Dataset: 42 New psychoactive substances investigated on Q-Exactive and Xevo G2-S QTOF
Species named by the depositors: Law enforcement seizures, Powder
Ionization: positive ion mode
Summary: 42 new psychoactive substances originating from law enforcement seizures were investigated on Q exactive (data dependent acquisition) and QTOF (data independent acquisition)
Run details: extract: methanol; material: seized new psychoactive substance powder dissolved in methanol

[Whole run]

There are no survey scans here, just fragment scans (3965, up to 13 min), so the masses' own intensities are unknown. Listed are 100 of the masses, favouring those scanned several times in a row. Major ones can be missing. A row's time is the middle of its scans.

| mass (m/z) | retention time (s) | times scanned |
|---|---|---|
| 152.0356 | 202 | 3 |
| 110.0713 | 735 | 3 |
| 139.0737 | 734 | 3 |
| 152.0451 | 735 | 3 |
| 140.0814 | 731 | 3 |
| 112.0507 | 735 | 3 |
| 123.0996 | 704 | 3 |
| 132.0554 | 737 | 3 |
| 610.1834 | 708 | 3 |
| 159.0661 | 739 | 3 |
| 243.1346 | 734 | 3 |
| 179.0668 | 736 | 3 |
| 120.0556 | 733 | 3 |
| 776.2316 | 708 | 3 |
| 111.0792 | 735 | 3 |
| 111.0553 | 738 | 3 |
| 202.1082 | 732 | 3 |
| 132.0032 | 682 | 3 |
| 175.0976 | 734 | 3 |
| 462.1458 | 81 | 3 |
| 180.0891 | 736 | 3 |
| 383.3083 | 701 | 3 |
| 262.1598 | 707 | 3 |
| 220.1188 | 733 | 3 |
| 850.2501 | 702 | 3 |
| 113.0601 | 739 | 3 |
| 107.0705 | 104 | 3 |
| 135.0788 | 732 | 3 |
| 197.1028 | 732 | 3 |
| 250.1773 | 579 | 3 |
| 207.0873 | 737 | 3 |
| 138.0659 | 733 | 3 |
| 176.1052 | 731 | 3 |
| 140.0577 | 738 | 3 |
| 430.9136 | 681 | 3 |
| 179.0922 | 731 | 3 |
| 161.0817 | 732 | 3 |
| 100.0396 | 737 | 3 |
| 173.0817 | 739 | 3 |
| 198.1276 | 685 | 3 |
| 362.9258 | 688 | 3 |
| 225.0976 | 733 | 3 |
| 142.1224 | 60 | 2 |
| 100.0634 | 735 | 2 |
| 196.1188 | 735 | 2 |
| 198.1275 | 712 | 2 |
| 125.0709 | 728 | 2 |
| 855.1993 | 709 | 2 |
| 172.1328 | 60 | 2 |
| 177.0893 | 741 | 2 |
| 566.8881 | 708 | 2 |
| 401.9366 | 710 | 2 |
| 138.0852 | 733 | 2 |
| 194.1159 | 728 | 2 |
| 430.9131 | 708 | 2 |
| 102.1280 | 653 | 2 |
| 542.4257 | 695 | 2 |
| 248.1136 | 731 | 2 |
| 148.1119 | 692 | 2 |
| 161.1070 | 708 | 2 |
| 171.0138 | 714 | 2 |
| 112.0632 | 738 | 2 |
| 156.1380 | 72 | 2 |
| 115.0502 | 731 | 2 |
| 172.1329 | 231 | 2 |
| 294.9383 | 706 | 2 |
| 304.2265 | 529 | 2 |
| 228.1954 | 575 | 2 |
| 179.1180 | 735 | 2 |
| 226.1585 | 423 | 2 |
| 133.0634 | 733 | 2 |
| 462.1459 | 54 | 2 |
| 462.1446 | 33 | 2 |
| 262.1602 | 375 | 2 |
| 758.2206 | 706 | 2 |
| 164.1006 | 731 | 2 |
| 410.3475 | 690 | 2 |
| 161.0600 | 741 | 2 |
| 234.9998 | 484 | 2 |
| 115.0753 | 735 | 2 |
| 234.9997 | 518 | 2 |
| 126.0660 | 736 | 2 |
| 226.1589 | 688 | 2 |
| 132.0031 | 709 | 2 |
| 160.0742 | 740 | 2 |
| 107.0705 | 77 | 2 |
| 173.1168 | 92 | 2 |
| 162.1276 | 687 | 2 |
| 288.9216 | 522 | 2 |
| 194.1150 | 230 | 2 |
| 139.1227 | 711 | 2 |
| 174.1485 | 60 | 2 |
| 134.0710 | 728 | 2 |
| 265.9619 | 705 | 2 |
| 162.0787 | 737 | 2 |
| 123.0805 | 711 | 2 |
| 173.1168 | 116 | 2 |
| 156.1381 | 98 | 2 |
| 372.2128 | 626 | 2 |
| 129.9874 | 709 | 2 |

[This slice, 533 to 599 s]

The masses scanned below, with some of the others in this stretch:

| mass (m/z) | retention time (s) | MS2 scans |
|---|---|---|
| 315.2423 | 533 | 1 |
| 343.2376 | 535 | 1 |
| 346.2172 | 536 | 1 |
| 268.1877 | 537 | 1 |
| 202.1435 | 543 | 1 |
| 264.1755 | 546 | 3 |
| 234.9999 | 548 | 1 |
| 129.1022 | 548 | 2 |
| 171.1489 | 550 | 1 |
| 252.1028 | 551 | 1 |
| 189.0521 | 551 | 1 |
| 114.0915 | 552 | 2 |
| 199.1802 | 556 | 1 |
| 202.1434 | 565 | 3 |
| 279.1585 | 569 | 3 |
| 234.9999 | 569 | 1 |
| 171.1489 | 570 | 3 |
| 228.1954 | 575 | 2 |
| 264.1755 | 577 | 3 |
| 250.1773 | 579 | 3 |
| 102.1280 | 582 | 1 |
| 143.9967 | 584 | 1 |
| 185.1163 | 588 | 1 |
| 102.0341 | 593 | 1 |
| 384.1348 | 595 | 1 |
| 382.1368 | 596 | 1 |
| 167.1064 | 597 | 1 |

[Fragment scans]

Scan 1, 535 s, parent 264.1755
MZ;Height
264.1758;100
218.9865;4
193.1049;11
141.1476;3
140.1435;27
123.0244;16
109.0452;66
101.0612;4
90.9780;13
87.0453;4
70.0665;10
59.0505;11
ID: [M+H]+ of C16H22FNO; a weak lead is 1-(4-fluorophenyl)-2-pyrrolidin-1-ylhexan-1-one, CCCCC(C(=O)c1ccc(F)cc1)N1CCCC1 or something close to it. Estimated probability 0.51. Class: Organooxygen compounds.
Chance of each structure for C16H22FNO [M+H]+: 1-(4-fluorophenyl)-2-pyrrolidin-1-ylhexan-1-one, CCCCC(C(=O)c1ccc(F)cc1)N1CCCC1 (27%); something else (73%)
Peak assignments: m/z 264.1758 C16H23FNO+ (precursor); m/z 193.1049 C12H14FO+ loss of C4H9N; m/z 140.1435 C9H18N+; m/z 109.0452 C7H6F+; m/z 70.0665 C4H8N+; m/z 59.0505 C3H7O+

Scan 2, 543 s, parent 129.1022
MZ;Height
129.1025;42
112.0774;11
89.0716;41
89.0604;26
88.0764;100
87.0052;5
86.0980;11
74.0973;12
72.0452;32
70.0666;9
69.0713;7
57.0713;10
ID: Composition C6H13N2O+; not identified further. Estimated probability 1.00.
Peak assignments: m/z 129.1025 C6H13N2O+ (precursor); m/z 112.0774 C6H10NO+ loss of NH3; m/z 89.0716 C3H9N2O+ loss of C3H4; m/z 88.0764 C4H10NO+ loss of C2H3N; m/z 86.0980 C5H12N+ loss of HNCO; m/z 74.0973 C4H12N+ loss of C2HNO; m/z 72.0452 C3H6NO+ loss of C3H7N; m/z 70.0666 C4H8N+ loss of C2H5NO; m/z 69.0713 C5H9+ loss of CH4N2O; m/z 57.0713 C4H9+ loss of C2H4N2O

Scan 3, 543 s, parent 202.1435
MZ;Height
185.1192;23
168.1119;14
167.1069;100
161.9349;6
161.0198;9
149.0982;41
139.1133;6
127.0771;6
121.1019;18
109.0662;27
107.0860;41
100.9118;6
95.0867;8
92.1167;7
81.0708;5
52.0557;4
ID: Ion C10H20NO3+, likely [M+NH4]+ of C10H16O3; structure open. Estimated probability 0.97. Class: Lactones.
Chance of each structure for C10H16O3 [M+NH4]+: CC(=O)CCCCC1CCC(=O)O1 (in silico) (17%); CC(=O)CCC1CC(=O)OC1(C)C (3%); 6,6-dimethyl-5-(2-oxopropyl)oxan-2-one, CC(=O)CC1CCC(=O)OC1(C)C (3%); something else (77%)
Peak assignments: m/z 185.1192 C10H17O3+ loss of NH3; m/z 167.1069 C10H15O2+ loss of H2O + NH3; m/z 139.1133 C9H15O+ loss of CH5NO2; m/z 127.0771 C7H11O2+ loss of C3H9NO; m/z 121.1019 C9H13+; m/z 109.0662 C7H9O+; m/z 107.0860 C8H11+; m/z 95.0867 C7H11+; m/z 81.0708 C6H9+

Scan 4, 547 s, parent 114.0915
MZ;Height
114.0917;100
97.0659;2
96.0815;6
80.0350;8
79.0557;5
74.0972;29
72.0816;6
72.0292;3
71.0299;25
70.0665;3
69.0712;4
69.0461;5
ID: Ion C6H12NO+, likely [M+H]+ of C6H11NO; structure open. Estimated probability 0.98.
Chance of each structure for C6H11NO [M+H]+: Caprolactam, OC1=NCCCCC1 (39%); azepan-4-one, O=C1CCCNCC1 (3%); 2-Acetylpyrrolidine, CC(=O)C1CCCN1 (3%); something else (55%)
Peak assignments: m/z 114.0917 C6H12NO+ (precursor); m/z 97.0659 C6H9O+ loss of NH3; m/z 96.0815 C6H10N+ loss of H2O; m/z 79.0557 C6H7+ loss of H2O + NH3; m/z 72.0816 C4H10N+ loss of C2H2O; m/z 70.0665 C4H8N+ loss of C2H4O; m/z 69.0712 C5H9+ loss of CH3NO

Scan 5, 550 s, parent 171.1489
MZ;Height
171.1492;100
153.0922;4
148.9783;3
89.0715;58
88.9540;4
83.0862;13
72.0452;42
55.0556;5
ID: Ion C9H19N2O+, likely [M+H]+ of C9H18N2O; structure open. Estimated probability 0.91.
Chance of each structure for C9H18N2O [M+H]+: 3-Cyclohexyl-1,1-dimethylurea, CN(C)C(=O)NC1CCCCC1 (49%); something else (51%)
Peak assignments: m/z 171.1492 C9H19N2O+ (precursor); m/z 89.0715 C3H9N2O+ loss of C6H10; m/z 83.0862 C6H11+ loss of C3H8N2O; m/z 72.0452 C3H6NO+ loss of C6H13N; m/z 55.0556 C4H7+

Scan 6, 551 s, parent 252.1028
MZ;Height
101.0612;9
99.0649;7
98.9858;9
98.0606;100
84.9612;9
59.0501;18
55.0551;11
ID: Ranked ion formulas (unconfirmed): C16H14NO2+, score 0.83. If right, neutral C16H13NO2, [M+H]+. Under C16H14NO2+: fragments: 98.0606 C5H8NO+, 59.0501 C3H7O+, 55.0551 C4H7+.

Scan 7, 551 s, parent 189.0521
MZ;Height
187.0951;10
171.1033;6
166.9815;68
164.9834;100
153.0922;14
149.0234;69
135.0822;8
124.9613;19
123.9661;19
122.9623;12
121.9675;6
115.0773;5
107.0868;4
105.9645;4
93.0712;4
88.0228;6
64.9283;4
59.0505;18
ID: Composition C6H14KO4+; not identified further. Another ion of the same compound would help confirm this. Some main peaks are unassigned, so the spectrum may be mixed.

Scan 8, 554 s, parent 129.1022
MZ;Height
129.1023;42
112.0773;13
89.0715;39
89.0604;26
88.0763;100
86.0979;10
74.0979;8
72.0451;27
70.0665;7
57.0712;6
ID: Composition C6H13N2O+; not identified further. Estimated probability 1.00.
Peak assignments: m/z 129.1023 C6H13N2O+ (precursor); m/z 112.0773 C6H10NO+ loss of NH3; m/z 89.0715 C3H9N2O+ loss of C3H4; m/z 88.0763 C4H10NO+ loss of C2H3N; m/z 86.0979 C5H12N+ loss of HNCO; m/z 74.0979 C4H12N+ loss of C2HNO; m/z 72.0451 C3H6NO+ loss of C3H7N; m/z 70.0665 C4H8N+ loss of C2H5NO; m/z 57.0712 C4H9+ loss of C2H4N2O

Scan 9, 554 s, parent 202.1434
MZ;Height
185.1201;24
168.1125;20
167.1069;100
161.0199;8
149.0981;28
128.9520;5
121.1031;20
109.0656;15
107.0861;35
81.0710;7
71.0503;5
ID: Ion C10H20NO3+, likely [M+NH4]+ of C10H16O3; structure open. Estimated probability 0.97. Class: Lactones.
Chance of each structure for C10H16O3 [M+NH4]+: CC(=O)CCCCC1CCC(=O)O1 (in silico) (17%); CC(=O)CCC1CC(=O)OC1(C)C (3%); 6,6-dimethyl-5-(2-oxopropyl)oxan-2-one, CC(=O)CC1CCC(=O)OC1(C)C (3%); something else (77%)
Peak assignments: m/z 167.1069 C10H15O2+ loss of H2O + NH3; m/z 149.0981 C10H13O+ loss of 2 H2O + NH3; m/z 121.1031 C9H13+; m/z 109.0656 C7H9O+; m/z 107.0861 C8H11+; m/z 81.0710 C6H9+; m/z 71.0503 C4H7O+

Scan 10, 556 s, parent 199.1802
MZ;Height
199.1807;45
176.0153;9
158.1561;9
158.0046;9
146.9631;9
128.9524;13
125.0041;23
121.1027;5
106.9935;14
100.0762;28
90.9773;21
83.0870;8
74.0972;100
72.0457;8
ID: Ion C11H23N2O+, likely [M+H]+ of C11H22N2O; structure open. Estimated probability 0.92. Class: Organic carbonic acids and derivatives.
Chance of each structure for C11H22N2O [M+H]+: 3-cyclohexyl-1,1-diethylurea, CCN(CC)C(=O)NC1CCCCC1 (36%); something else (64%)
Peak assignments: m/z 199.1807 C11H23N2O+ (precursor); m/z 158.1561 C9H20NO+ loss of C2H3N; m/z 121.1027 C9H13+; m/z 100.0762 C5H10NO+ loss of C6H13N; m/z 83.0870 C6H11+; m/z 74.0972 C4H12N+; m/z 72.0457 C3H6NO+

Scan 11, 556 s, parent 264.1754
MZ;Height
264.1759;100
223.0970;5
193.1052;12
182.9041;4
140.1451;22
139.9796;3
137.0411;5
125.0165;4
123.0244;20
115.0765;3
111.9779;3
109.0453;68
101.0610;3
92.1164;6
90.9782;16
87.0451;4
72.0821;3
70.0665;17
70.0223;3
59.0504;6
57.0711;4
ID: Ion C16H23FNO+, likely [M+H]+ of C16H22FNO; structure open. Estimated probability 0.96. Class: Organooxygen compounds.
Chance of each structure for C16H22FNO [M+H]+: 1-(4-fluorophenyl)-2-pyrrolidin-1-ylhexan-1-one, CCCCC(C(=O)c1ccc(F)cc1)N1CCCC1 (45%); something else (55%)
Peak assignments: m/z 264.1759 C16H23FNO+ (precursor); m/z 140.1451 C9H18N+; m/z 137.0411 C8H6FO+; m/z 109.0453 C7H6F+; m/z 72.0821 C4H10N+; m/z 70.0665 C4H8N+; m/z 59.0504 C3H7O+; m/z 57.0711 C4H9+

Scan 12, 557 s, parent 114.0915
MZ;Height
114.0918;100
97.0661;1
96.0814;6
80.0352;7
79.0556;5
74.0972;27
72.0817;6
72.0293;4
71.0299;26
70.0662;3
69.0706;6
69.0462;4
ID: Ion C6H12NO+, likely [M+H]+ of C6H11NO; structure open. Estimated probability 0.98.
Chance of each structure for C6H11NO [M+H]+: Caprolactam, OC1=NCCCCC1 (39%); azepan-4-one, O=C1CCCNCC1 (3%); 2-Acetylpyrrolidine, CC(=O)C1CCCN1 (3%); something else (55%)
Peak assignments: m/z 114.0918 C6H12NO+ (precursor); m/z 97.0661 C6H9O+ loss of NH3; m/z 96.0814 C6H10N+ loss of H2O; m/z 79.0556 C6H7+ loss of H2O + NH3; m/z 72.0817 C4H10N+ loss of C2H2O; m/z 70.0662 C4H8N+ loss of C2H4O; m/z 69.0706 C5H9+ loss of CH3NO

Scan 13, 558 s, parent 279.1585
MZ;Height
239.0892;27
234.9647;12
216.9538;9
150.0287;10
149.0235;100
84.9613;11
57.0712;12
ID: Ion C16H23O4+, likely [M+H]+ of C16H22O4; structure open. Estimated probability 0.96.
Chance of each structure for C16H22O4 [M+H]+: Dibutyl phthalate, CCCCOC(=O)c1ccccc1C(=O)OCCCC (26%); Diisobutyl phthalate, CC(C)COC(=O)c1ccccc1C(=O)OCC(C)C (8%); MEHP, CCCCC(CC)COC(=O)c1ccccc1C(=O)O (3%); something else (63%)
Peak assignments: m/z 149.0235 C8H5O3+; m/z 57.0712 C4H9+

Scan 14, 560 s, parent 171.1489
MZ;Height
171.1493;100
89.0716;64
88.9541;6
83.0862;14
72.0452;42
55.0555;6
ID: Ion C9H19N2O+, likely [M+H]+ of C9H18N2O; structure open. Estimated probability 0.92.
Chance of each structure for C9H18N2O [M+H]+: 3-Cyclohexyl-1,1-dimethylurea, CN(C)C(=O)NC1CCCCC1 (49%); something else (51%)
Peak assignments: m/z 171.1493 C9H19N2O+ (precursor); m/z 89.0716 C3H9N2O+ loss of C6H10; m/z 83.0862 C6H11+ loss of C3H8N2O; m/z 72.0452 C3H6NO+ loss of C6H13N; m/z 55.0555 C4H7+

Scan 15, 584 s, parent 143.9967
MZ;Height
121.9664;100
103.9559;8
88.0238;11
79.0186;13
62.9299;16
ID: Likely inorganic or metal-containing ion. Estimated probability 0.80.

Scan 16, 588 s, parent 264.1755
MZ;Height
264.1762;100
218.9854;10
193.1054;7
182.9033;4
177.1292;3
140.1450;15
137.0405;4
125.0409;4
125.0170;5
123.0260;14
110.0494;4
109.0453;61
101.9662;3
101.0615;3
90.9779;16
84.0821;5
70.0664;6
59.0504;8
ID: [M+H]+ of C16H22FNO; a weak lead is 1-(4-fluorophenyl)-2-pyrrolidin-1-ylhexan-1-one, CCCCC(C(=O)c1ccc(F)cc1)N1CCCC1 or something close to it. Estimated probability 0.51.
Chance of each structure for C16H22FNO [M+H]+: 1-(4-fluorophenyl)-2-pyrrolidin-1-ylhexan-1-one, CCCCC(C(=O)c1ccc(F)cc1)N1CCCC1 (27%); something else (73%)
Peak assignments: m/z 264.1762 C16H23FNO+ (precursor); m/z 177.1292 C12H17O+ loss of C4H6FN; m/z 140.1450 C9H18N+; m/z 125.0409 C7H6FO+; m/z 123.0260 C7H4FO+; m/z 109.0453 C7H6F+; m/z 84.0821 C5H10N+; m/z 70.0664 C4H8N+; m/z 59.0504 C3H7O+

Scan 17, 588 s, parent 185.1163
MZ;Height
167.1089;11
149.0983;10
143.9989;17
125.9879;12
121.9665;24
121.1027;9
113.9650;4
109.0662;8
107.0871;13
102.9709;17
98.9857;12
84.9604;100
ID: Ion formula probably C10H17O3+. Another ion of the same compound would help confirm this. Some main peaks are unassigned, so the spectrum may be mixed.

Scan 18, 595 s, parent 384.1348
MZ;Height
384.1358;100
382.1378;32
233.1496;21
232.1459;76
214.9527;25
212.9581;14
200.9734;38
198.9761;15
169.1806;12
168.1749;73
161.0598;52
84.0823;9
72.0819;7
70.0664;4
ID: Low-mass fragments fit 168.1749 C11H22N+, 84.0823 C5H10N+, 72.0819 C4H10N+, 70.0664 C4H8N+.

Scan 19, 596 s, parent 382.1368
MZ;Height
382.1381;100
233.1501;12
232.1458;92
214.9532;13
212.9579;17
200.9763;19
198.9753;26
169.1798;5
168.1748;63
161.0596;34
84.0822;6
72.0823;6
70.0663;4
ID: Low-mass fragments fit 168.1748 C11H22N+, 84.0822 C5H10N+, 72.0823 C4H10N+.

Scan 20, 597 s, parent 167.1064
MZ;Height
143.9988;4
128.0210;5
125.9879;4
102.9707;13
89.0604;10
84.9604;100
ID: Ion formula probably C10H15O2+. May be an in-source fragment. Some main peaks are unassigned, so the spectrum may be mixed.

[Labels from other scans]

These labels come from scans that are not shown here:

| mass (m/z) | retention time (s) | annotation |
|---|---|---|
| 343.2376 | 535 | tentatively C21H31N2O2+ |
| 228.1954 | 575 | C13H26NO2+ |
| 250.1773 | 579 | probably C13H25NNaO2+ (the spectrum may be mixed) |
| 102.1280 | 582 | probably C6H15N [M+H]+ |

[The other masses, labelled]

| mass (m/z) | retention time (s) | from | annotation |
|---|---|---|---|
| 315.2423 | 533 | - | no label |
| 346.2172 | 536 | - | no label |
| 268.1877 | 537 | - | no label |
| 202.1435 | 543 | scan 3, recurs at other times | probably C10H16O3 [M+NH4]+ (perhaps background, or a peak's tail) |
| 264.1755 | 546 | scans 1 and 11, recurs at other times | tentatively 1-(4-fluorophenyl)-2-pyrrolidin-1-ylhexan-1-one or an isomer, C16H22FNO [M+H]+ (perhaps background, or a peak's tail) |
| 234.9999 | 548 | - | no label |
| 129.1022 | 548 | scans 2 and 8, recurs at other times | C6H13N2O+ (perhaps background, or a peak's tail) |
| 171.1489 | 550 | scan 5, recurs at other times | probably C9H18N2O [M+H]+ (perhaps background, or a peak's tail) |
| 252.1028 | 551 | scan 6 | no label |
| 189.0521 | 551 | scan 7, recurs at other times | probably C6H14KO4+ (the spectrum may be mixed) (perhaps background, or a peak's tail) |
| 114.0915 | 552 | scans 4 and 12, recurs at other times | probably C6H11NO [M+H]+ (perhaps background, or a peak's tail) |
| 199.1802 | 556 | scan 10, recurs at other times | probably C11H22N2O [M+H]+ (perhaps background, or a peak's tail) |
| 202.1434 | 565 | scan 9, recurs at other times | probably C10H16O3 [M+NH4]+ (perhaps background, or a peak's tail) |
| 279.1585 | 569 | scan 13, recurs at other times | probably C16H22O4 [M+H]+ (perhaps background, or a peak's tail) |
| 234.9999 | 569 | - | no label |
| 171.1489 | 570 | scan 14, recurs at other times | probably C9H18N2O [M+H]+ (perhaps background, or a peak's tail) |
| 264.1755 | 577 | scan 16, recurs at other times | tentatively 1-(4-fluorophenyl)-2-pyrrolidin-1-ylhexan-1-one or an isomer, C16H22FNO [M+H]+ (perhaps background, or a peak's tail) |
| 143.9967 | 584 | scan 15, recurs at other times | probably an inorganic or metal-containing ion (perhaps background, or a peak's tail) |
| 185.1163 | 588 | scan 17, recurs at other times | tentatively C10H17O3+ (the spectrum may be mixed) (perhaps background, or a peak's tail) |
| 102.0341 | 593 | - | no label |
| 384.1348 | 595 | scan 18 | no label |
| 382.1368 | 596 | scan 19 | no label |
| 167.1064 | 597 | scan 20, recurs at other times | tentatively C10H15O2+ (the spectrum may be mixed) (perhaps background, or a peak's tail) |